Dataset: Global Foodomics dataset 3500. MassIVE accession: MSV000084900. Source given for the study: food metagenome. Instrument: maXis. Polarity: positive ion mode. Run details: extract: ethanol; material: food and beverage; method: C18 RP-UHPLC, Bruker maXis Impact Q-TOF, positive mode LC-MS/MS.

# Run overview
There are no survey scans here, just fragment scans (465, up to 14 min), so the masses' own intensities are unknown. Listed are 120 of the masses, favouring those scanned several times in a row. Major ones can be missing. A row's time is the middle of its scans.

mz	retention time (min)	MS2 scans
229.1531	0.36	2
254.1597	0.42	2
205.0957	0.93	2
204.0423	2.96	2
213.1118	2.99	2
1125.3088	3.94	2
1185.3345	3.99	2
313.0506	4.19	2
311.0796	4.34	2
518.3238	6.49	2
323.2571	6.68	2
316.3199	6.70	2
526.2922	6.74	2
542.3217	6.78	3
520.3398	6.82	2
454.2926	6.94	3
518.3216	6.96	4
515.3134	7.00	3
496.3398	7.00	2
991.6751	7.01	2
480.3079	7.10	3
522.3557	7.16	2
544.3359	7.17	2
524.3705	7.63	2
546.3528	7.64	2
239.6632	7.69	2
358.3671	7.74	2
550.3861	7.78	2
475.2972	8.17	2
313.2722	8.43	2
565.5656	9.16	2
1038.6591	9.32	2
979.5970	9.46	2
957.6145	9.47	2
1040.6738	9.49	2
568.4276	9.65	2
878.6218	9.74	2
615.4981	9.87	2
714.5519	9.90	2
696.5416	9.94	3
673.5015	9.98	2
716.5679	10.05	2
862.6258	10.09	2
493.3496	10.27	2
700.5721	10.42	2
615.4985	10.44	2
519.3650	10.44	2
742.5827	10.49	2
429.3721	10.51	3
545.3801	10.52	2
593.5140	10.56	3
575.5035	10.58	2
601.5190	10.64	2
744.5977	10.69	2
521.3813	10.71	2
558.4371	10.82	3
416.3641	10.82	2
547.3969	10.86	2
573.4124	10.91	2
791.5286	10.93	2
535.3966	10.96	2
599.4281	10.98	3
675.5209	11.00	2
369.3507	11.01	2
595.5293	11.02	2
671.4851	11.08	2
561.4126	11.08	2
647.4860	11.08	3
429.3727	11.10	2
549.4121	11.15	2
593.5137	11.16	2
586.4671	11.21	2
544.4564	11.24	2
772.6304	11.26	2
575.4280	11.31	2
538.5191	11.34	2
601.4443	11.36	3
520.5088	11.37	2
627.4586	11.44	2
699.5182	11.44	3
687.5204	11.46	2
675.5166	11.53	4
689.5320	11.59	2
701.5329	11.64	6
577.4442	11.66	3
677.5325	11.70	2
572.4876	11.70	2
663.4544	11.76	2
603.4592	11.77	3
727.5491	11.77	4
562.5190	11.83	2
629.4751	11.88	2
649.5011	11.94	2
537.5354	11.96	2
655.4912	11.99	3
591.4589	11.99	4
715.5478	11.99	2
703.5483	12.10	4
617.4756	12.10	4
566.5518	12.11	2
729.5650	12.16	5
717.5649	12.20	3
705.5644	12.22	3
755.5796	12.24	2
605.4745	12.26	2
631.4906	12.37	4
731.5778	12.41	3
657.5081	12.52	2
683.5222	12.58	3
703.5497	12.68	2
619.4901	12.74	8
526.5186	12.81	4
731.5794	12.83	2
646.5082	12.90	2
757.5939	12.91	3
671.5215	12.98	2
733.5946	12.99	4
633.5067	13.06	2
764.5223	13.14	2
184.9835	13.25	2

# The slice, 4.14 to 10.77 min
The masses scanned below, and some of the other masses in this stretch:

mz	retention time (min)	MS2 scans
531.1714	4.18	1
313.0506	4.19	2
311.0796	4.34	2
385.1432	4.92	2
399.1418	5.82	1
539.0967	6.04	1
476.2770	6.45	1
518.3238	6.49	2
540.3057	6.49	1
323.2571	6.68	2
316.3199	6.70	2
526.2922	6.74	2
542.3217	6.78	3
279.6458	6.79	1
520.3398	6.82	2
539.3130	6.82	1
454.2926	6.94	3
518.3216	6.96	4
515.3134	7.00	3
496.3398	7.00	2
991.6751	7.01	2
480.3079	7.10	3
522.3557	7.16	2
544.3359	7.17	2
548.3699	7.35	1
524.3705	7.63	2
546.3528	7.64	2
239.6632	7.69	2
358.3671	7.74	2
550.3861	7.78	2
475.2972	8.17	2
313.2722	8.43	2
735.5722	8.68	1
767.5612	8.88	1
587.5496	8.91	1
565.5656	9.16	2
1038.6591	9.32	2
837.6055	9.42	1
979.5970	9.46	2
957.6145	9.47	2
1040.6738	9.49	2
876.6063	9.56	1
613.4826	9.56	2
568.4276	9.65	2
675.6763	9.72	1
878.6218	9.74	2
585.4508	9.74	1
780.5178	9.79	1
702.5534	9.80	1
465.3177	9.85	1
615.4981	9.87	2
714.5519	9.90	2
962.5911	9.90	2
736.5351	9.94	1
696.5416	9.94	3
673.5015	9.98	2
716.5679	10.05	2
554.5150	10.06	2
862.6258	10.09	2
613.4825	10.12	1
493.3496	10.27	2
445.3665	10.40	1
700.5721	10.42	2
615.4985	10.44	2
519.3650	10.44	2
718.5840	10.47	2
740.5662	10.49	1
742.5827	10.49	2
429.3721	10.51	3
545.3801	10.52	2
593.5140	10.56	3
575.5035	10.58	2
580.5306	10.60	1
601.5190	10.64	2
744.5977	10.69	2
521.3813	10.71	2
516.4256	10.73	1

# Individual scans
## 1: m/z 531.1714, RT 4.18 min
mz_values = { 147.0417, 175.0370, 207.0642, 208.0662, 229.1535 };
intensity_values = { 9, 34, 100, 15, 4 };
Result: Ion formula C23H31O14+; adduct and structure open. Estimated probability 1.00. Class: Cinnamic acids and derivatives.
Fragment ions: 207.0642 C11H11O4+; 175.0370 C10H7O3+; 147.0417 C9H7O2+

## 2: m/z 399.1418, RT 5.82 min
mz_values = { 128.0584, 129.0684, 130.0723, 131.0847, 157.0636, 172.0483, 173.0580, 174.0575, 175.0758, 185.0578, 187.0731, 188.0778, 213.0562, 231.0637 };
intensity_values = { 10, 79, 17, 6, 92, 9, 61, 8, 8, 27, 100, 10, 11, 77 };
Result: Level 2: Deoxypodophyllotoxin | C22H22O7 | [M+H]+ | COc1cc(C2c3cc4c(cc3CC3COC(=O)C32)OCO4)cc(OC)c1OC.
Fragment ions: 231.0637 C13H11O4+ from *C1c2cc3c(cc2CC2COC(=O)C21)OCO3; 187.0731 C12H11O2+; 185.0578 C12H9O2+; 173.0580 C11H9O2+; 157.0636 C11H9O+; 131.0847 C10H11+; 129.0684 C10H9+

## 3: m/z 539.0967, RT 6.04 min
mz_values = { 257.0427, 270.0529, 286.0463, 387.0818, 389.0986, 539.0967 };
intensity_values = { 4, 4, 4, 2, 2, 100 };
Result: Ion formula C30H19O10+; adduct and structure open. Estimated probability 0.97.
Fragment ions: 539.0967 precursor; 387.0818 C23H15O6+; 286.0463 C15H10O6+•; 257.0427 C14H9O5+

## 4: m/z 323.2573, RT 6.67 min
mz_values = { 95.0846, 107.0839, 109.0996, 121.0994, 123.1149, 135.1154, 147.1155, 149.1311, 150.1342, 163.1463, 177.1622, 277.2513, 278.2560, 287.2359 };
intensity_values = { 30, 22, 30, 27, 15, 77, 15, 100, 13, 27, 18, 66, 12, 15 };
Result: Putatively Imbricatolic Acid (C20H34O3, [M+H]+): C=C1CCC2C(C)(C(=O)O)CCCC2(C)C1CCC(C)CCO.
Fragment ions: 287.2359 C20H31O+ (loss of 2 H2O); 277.2513 C19H33O+ (loss of CH2O2); 177.1622 C13H21+; 163.1463 C12H19+; 149.1311 C11H17+; 147.1155 C11H15+; 135.1154 C10H15+; 123.1149 C9H15+; 121.0994 C9H13+; 109.0996 C8H13+; 107.0839 C8H11+; 95.0846 C7H11+

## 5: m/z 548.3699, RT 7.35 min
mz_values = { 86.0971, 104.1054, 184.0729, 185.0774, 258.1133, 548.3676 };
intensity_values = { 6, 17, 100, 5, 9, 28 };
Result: Fragments are those of a lysophosphatidylcholine. Mass fits LPC 20:2, C28H54NO7P, as [M+H]+.
Fragment ions: 548.3676 precursor; 104.1054 C5H14NO+

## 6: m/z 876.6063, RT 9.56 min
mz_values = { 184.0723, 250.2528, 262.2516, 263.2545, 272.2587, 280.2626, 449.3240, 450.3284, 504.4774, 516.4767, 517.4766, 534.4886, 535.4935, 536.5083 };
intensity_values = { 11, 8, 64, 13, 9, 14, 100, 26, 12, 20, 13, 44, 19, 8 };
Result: Tentatively the lipid Hex2Cer 34:2;O3 (C46H85NO14, [M+H]+). Estimated probability 0.63.
Fragment ions: 517.4766 C31H65O5+; 516.4767 C34H62NO2+; 449.3240 C27H45O5+; 280.2626 C18H34NO+; 262.2516 C18H32N+

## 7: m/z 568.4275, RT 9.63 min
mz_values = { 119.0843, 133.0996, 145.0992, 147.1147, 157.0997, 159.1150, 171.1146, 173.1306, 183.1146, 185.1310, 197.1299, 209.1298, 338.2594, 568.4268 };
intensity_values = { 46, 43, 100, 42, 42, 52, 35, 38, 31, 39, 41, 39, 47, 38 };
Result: Small ions: 173.1306 C13H17+, 159.1150 C12H15+, 157.0997 C12H13+, 133.0996 C10H13+, 119.0843 C9H11+.

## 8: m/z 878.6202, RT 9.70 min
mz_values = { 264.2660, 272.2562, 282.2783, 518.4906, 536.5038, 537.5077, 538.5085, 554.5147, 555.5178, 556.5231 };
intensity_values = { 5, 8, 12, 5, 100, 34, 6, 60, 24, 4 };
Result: Tentative composition C46H88NO14+.

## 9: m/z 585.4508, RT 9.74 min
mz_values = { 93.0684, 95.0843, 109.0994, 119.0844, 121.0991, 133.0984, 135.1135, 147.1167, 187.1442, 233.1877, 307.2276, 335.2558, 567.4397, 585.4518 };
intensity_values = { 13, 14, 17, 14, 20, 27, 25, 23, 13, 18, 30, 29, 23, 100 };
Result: Small ions: 147.1167 C11H15+, 119.0844 C9H11+, 95.0843 C7H11+.

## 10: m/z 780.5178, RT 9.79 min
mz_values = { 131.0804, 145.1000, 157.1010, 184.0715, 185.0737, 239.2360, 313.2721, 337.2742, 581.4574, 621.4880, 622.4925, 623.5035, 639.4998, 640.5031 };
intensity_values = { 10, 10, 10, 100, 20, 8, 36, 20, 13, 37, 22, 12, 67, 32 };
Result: Tentative composition C43H75NO9P+. Estimated probability 0.80. Class: Glycerophospholipids.
Fragment ions: 622.4925 C37H69NO4P+; 337.2742 C24H35N+•; 313.2721 C19H37O3+; 239.2360 C16H31O+; 184.0715 C5H15NO4P+; 157.1010 C12H13+; 145.1000 C11H13+

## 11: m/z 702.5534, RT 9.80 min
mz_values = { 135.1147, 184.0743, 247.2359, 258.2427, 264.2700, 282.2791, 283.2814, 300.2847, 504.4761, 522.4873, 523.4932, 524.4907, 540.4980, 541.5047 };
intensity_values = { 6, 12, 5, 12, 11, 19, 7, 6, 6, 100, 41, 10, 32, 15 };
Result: Tentatively the lipid HexCer 33:1;O3 (C39H75NO9, [M+H]+). Estimated probability 0.58.
Fragment ions: 522.4873 C33H64NO3+; 504.4761 C33H62NO2+; 300.2847 C18H38NO2+; 135.1147 C10H15+

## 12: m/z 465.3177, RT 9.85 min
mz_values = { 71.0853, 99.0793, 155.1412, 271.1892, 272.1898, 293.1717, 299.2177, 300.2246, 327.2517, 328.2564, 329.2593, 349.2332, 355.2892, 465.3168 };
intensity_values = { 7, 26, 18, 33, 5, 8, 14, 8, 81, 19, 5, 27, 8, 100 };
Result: Tentative composition C25H46NaO6+.
Fragment ions: 465.3168 precursor; 349.2332 C19H34NaO4+; 327.2517 C19H35O4+; 293.1717 C15H26NaO4+; 271.1892 C15H27O4+; 155.1412 C10H19O+; 99.0793 C6H11O+; 71.0853 C5H11+

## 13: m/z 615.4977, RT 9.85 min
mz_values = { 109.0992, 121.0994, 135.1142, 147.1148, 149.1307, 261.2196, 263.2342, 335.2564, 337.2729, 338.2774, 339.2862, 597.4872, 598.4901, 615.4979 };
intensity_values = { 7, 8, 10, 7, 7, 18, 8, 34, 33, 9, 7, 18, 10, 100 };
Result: Likely formula C39H66O5 ([M+H]+, ion C39H67O5+). Estimated probability 0.91. Class: Glycerolipids.
Fragment ions: 615.4979 precursor; 598.4901 C39H66O4+•; 339.2862 C21H39O3+; 337.2729 C21H37O3+; 335.2564 C21H35O3+; 263.2342 C18H31O+; 261.2196 C18H29O+; 149.1307 C11H17+; 147.1148 C11H15+; 121.0994 C9H13+; 109.0992 C8H13+

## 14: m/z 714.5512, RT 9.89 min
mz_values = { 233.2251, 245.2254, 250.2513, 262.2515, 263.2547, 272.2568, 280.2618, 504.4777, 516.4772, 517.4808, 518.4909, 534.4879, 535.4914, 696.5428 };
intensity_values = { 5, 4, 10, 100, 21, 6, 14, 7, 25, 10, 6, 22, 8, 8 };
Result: Tentatively the lipid HexCer 34:2;O3 (C40H75NO9, [M+H]+). Estimated probability 0.53.
Fragment ions: 518.4909 C34H64NO2+; 280.2618 C18H34NO+; 272.2568 C16H34NO2+; 262.2515 C18H32N+; 250.2513 C17H32N+; 245.2254 C18H29+; 233.2251 C17H29+

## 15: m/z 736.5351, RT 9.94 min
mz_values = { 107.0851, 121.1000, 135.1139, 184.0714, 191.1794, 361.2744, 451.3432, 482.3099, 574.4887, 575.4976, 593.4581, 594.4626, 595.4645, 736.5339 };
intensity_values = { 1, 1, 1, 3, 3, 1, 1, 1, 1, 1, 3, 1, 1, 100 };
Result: Comes out with scan 14, and the two masses fit one molecule, C40H75NO9, as [M+H]+ there and [M+Na]+ here. From this scan alone: Small ions: 121.1000 C9H13+, 107.0851 C8H11+.

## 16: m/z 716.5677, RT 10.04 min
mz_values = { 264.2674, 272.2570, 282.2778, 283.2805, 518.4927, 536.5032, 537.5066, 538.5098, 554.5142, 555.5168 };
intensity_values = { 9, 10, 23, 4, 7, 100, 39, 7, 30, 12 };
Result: Ion formula C40H78NO9+; adduct and structure open.

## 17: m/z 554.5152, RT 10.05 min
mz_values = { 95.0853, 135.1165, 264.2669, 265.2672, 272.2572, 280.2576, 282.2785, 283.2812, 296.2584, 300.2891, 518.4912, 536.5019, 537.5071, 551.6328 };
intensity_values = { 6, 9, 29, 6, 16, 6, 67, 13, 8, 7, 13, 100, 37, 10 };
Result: Ion formula C34H68NO4+; adduct and structure open. Estimated probability 1.00.
Fragment ions: 536.5019 C34H66NO3+ (loss of H2O); 518.4912 C34H64NO2+ (loss of 2 H2O); 300.2891 C18H38NO2+; 282.2785 C18H36NO+; 272.2572 C16H34NO2+; 264.2669 C18H34N+; 135.1165 C10H15+; 95.0853 C7H11+

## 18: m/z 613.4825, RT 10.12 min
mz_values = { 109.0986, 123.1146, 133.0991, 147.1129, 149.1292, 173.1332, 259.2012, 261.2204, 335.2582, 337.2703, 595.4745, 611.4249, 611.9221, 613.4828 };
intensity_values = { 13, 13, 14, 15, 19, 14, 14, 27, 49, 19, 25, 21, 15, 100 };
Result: Unknown.

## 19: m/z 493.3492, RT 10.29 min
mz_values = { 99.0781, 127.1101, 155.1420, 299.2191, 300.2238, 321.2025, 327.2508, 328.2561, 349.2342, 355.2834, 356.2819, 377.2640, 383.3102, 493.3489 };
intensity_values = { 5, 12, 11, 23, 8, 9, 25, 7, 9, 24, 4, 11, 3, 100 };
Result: Likely formula C27H50O6 ([M+Na]+, ion C27H50NaO6+). Estimated probability 0.99. Class: Glycerolipids.
Fragment ions: 493.3489 precursor; 377.2640 C21H38NaO4+; 355.2834 C21H39O4+; 349.2342 C19H34NaO4+; 327.2508 C19H35O4+; 321.2025 C17H30NaO4+; 299.2191 C17H31O4+; 155.1420 C10H19O+; 127.1101 C8H15O+

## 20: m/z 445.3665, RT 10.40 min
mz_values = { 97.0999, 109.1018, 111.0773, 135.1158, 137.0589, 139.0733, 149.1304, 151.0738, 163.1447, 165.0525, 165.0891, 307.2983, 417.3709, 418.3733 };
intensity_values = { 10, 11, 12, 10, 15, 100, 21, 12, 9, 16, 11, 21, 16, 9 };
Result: Ion formula C29H49O3+; adduct and structure open. Estimated probability 0.98.
Candidates for C29H48O3 [M+H]+, with the chance of each: Cc1c(C)c2c(c(C=O)c1O)CCC(C)(CCCC(C)CCCC(C)CCCC(C)C)O2, p=0.08; CC(=CCC1=C(C)C(=O)C2(C)OC2(C)C1=O)CCCC(C)CCCC(C)CCCC(C)C, p=0.04; other, p=0.88
Fragment ions: 417.3709 C28H49O2+ (loss of CO); 307.2983 C21H39O+; 165.0891 C10H13O2+; 165.0525 C9H9O3+; 151.0738 C9H11O2+; 149.1304 C11H17+; 139.0733 C8H11O2+; 137.0589 C8H9O2+; 135.1158 C10H15+; 97.0999 C7H13+

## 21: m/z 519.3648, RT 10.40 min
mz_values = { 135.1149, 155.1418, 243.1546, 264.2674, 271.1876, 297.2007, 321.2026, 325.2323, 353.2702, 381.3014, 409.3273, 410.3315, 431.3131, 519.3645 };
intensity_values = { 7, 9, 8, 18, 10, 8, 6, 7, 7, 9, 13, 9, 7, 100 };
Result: Ion formula C29H52NaO6+; adduct and structure open. Estimated probability 0.96. Class: Glycerolipids. A better scan would help confirm this.
Fragment ions: 519.3645 precursor; 431.3131 C27H43O4+; 297.2007 C15H30NaO4+; 243.1546 C11H24NaO4+; 155.1418 C10H19O+; 135.1149 C10H15+

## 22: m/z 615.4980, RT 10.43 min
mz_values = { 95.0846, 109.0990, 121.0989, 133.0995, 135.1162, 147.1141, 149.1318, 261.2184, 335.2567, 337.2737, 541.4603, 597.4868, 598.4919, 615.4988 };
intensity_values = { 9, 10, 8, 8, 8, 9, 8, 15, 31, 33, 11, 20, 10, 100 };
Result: Small ions: 149.1318 C11H17+, 135.1162 C10H15+, 133.0995 C10H13+, 95.0846 C7H11+.

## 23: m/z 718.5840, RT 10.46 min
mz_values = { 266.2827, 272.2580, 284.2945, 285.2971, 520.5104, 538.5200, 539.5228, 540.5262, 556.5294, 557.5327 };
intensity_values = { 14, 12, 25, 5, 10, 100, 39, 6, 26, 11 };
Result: Ion formula C40H80NO9+; adduct and structure open.

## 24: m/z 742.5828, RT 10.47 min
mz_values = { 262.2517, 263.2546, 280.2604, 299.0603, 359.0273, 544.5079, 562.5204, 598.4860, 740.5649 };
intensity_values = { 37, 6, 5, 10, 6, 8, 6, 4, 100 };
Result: Ion formula C42H80NO9+; adduct and structure open.

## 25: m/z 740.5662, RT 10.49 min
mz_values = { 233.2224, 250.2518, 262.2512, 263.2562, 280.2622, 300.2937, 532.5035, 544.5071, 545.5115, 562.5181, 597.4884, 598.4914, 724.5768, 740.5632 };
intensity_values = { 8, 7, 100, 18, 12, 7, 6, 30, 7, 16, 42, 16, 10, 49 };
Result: Probably HexCer 34:0;O3, C40H79NO9, as [M+Na]+. This ion alone may not settle the call. Estimated probability 0.72.
Fragment ions: 740.5632 precursor; 562.5181 C36H68NO3+; 280.2622 C18H34NO+; 262.2512 C18H32N+; 250.2518 C17H32N+

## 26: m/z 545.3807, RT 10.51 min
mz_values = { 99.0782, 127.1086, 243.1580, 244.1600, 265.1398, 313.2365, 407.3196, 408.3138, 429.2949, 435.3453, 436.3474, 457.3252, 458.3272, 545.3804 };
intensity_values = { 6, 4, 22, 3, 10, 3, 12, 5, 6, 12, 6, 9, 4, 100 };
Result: Tentative composition C31H54NaO6+.
Fragment ions: 545.3804 precursor; 435.3453 C27H47O4+; 429.2949 C25H42NaO4+; 313.2365 C18H33O4+; 243.1580 C13H23O4+

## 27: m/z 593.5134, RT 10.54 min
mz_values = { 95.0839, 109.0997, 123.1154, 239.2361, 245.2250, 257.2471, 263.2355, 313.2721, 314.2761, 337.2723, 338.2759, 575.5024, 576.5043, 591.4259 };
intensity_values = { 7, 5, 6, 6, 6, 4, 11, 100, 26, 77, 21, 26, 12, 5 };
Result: Tentative composition C37H69O5+.
Fragment ions: 575.5024 C37H67O4+ (loss of H2O); 337.2723 C21H37O3+; 313.2721 C19H37O3+; 263.2355 C18H31O+; 257.2471 C16H33O2+; 245.2250 C18H29+; 239.2361 C16H31O+; 123.1154 C9H15+; 109.0997 C8H13+; 95.0839 C7H11+

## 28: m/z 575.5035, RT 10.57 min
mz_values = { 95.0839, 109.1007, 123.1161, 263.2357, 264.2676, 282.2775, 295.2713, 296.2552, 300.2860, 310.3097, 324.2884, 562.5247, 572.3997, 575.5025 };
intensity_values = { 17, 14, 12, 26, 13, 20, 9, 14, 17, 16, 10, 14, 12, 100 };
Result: Tentative composition C37H67O4+.

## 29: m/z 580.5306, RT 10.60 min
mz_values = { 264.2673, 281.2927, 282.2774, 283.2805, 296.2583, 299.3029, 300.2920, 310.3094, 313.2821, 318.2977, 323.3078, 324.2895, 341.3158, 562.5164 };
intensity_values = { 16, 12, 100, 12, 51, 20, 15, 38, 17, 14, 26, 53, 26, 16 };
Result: Probably Cer 36:2;O3, C36H69NO4, as [M+H]+.

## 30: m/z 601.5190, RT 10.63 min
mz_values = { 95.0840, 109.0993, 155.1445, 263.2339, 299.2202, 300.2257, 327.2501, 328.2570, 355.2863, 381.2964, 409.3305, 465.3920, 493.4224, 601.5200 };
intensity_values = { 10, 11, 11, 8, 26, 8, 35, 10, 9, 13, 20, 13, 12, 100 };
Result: Candidate ion formulas, none certain: C39H69O4+ 0.72. If right, neutral C39H68O4, [M+H]+. Under C39H69O4+: assigned product ions: 493.4224 C31H57O4+, 465.3920 C29H53O4+, 409.3305 C25H45O4+, 381.2964 C23H41O4+, 327.2501 C19H35O4+, 299.2202 C17H31O4+, 263.2339 C18H31O+, 109.0993 C8H13+, 95.0840 C7H11+.

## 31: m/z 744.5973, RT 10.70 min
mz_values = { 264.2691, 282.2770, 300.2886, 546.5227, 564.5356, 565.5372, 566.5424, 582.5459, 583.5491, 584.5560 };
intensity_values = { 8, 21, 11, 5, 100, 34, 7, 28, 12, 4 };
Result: Ion formula C42H82NO9+; adduct and structure open.

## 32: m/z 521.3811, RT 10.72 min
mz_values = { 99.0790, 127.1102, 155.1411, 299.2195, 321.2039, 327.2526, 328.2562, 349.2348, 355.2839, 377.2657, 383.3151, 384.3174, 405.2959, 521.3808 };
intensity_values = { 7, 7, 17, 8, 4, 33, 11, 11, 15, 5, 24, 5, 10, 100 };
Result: Likely formula C29H54O6 ([M+Na]+, ion C29H54NaO6+). Estimated probability 0.98. Class: Glycerolipids.
Fragment ions: 521.3808 precursor; 405.2959 C23H42NaO4+; 383.3151 C23H43O4+; 377.2657 C21H38NaO4+; 327.2526 C19H35O4+; 299.2195 C17H31O4+; 155.1411 C10H19O+; 127.1102 C8H15O+; 99.0790 C6H11O+

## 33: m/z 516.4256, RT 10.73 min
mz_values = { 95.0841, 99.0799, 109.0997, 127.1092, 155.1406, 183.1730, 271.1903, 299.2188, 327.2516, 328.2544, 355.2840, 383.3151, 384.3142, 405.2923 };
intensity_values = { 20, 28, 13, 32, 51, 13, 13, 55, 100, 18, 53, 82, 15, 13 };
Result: Comes out with scan 32, and together they fit one molecule, C29H54O6, as [M+Na]+ there and [M+NH4]+ here. That would make the ion C29H58NO6+.
Fragment ions: 327.2516 C19H35O4+; 299.2188 C17H31O4+; 271.1903 C18H25NO+•; 183.1730 C12H23O+; 155.1406 C10H19O+; 109.0997 C8H13+; 99.0799 C6H11O+; 95.0841 C7H11+

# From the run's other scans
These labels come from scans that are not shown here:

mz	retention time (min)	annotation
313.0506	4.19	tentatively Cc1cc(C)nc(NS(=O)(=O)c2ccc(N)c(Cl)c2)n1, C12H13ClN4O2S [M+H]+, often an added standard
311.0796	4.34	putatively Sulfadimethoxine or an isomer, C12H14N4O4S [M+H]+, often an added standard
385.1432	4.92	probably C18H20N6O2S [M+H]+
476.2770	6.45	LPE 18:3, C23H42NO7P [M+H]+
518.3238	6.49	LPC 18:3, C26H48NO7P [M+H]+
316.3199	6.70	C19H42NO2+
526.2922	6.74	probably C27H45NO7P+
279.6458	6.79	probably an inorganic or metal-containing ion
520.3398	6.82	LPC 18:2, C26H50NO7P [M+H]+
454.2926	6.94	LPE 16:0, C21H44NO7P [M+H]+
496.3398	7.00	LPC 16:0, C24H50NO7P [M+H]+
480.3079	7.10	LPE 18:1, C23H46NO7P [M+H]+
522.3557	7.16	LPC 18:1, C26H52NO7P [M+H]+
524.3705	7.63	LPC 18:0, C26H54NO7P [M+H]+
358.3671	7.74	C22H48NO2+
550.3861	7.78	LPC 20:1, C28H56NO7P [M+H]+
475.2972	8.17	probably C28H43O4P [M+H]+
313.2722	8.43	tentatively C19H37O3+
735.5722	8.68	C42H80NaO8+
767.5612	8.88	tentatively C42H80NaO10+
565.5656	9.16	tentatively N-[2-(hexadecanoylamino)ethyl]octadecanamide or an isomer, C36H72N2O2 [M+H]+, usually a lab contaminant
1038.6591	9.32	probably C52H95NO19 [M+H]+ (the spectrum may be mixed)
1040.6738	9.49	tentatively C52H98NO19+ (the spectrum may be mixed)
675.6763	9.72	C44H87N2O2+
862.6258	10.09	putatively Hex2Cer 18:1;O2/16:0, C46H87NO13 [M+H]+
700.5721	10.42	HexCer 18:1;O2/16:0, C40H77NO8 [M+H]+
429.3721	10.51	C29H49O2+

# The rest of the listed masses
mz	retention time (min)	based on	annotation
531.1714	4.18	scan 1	C23H31O14+
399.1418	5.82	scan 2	putatively Deoxypodophyllotoxin, C22H22O7 [M+H]+
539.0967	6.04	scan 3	C30H19O10+
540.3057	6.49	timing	probably [M+Na]+ of the molecule that gives 518.3238 (LPC 18:3)
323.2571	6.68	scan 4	putatively Imbricatolic Acid, C20H34O3 [M+H]+
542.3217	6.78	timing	probably [M+Na]+ of the molecule that gives 520.3398 (LPC 18:2)
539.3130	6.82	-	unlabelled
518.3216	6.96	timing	probably [M+Na]+ of the molecule that gives 496.3398 (LPC 16:0)
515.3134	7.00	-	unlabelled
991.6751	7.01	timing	probably [2M+H]+ of the molecule that gives 496.3398 (LPC 16:0)
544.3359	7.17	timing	probably [M+Na]+ of the molecule that gives 522.3557 (LPC 18:1)
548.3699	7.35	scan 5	LPC 20:2, C28H54NO7P [M+H]+
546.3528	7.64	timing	probably [M+Na]+ of the molecule that gives 524.3705 (LPC 18:0)
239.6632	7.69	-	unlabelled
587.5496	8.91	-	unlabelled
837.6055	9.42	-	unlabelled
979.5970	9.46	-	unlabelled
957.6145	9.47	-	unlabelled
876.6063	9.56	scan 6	tentatively Hex2Cer 34:2;O3, C46H85NO14 [M+H]+
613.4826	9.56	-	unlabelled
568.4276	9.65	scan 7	unlabelled
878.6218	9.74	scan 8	tentatively C46H88NO14+
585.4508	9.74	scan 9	unlabelled
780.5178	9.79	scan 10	tentatively C43H75NO9P+
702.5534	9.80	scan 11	tentatively HexCer 33:1;O3, C39H75NO9 [M+H]+
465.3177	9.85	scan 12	tentatively C25H46NaO6+
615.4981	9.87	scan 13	probably C39H66O5 [M+H]+
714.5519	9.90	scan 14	tentatively HexCer 34:2;O3, C40H75NO9 [M+H]+
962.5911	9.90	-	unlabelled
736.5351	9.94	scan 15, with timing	probably [M+Na]+ of the molecule that gives 714.5519 (tentatively HexCer 34:2;O3)
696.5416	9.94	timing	probably [M+H-H2O]+ of the molecule that gives 714.5519 (tentatively HexCer 34:2;O3)
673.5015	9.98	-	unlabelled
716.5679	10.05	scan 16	probably C40H78NO9+
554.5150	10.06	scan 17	C34H68NO4+
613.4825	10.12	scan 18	unlabelled
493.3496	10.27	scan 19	probably C27H50O6 [M+Na]+
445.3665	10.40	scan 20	C29H49O3+
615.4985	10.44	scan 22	unlabelled
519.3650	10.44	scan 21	probably C29H52NaO6+
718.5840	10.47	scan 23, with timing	probably [M+H]+ of the molecule that gives 740.5662 (likely HexCer 34:0;O3)
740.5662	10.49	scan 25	likely HexCer 34:0;O3, C40H79NO9 [M+Na]+
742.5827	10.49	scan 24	probably C42H80NO9+
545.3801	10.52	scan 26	tentatively C31H54NaO6+
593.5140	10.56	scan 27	tentatively C37H69O5+
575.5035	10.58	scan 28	tentatively C37H67O4+
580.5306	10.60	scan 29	likely Cer 36:2;O3, C36H69NO4 [M+H]+
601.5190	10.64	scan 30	unlabelled
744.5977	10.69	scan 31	probably C42H82NO9+
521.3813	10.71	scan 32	probably C29H54O6 [M+Na]+
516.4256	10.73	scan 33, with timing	probably [M+NH4]+ of the molecule that gives 521.3813 (C29H54O6)

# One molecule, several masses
- At 6.49 min, 2 masses probably come from one molecule, LPC 18:3 (C26H48NO7P): 518.3238 [M+H]+ and 540.3057 [M+Na]+.
- At 6.82 min, 2 masses probably come from one molecule, LPC 18:2 (C26H50NO7P): 520.3398 [M+H]+ and 542.3217 [M+Na]+.
- At 7.00 min, 3 masses probably come from one molecule, LPC 16:0 (C24H50NO7P): 496.3398 [M+H]+, 518.3216 [M+Na]+ and 991.6751 [2M+H]+.
- At 7.16 min, 2 masses probably come from one molecule, LPC 18:1 (C26H52NO7P): 522.3557 [M+H]+ and 544.3359 [M+Na]+.
- At 7.63 min, 2 masses probably come from one molecule, LPC 18:0 (C26H54NO7P): 524.3705 [M+H]+ and 546.3528 [M+Na]+.
- At 9.90 min, 3 masses probably come from one molecule, tentatively HexCer 34:2;O3 (C40H75NO9): 714.5519 [M+H]+, 736.5351 [M+Na]+ and 696.5416 [M+H-H2O]+.
- At 10.49 min, 2 masses probably come from one molecule, likely HexCer 34:0;O3 (C40H79NO9): 740.5662 [M+Na]+ and 718.5840 [M+H]+.
- At 10.71 min, 2 masses probably come from one molecule, C29H54O6: 521.3813 [M+Na]+ and 516.4256 [M+NH4]+.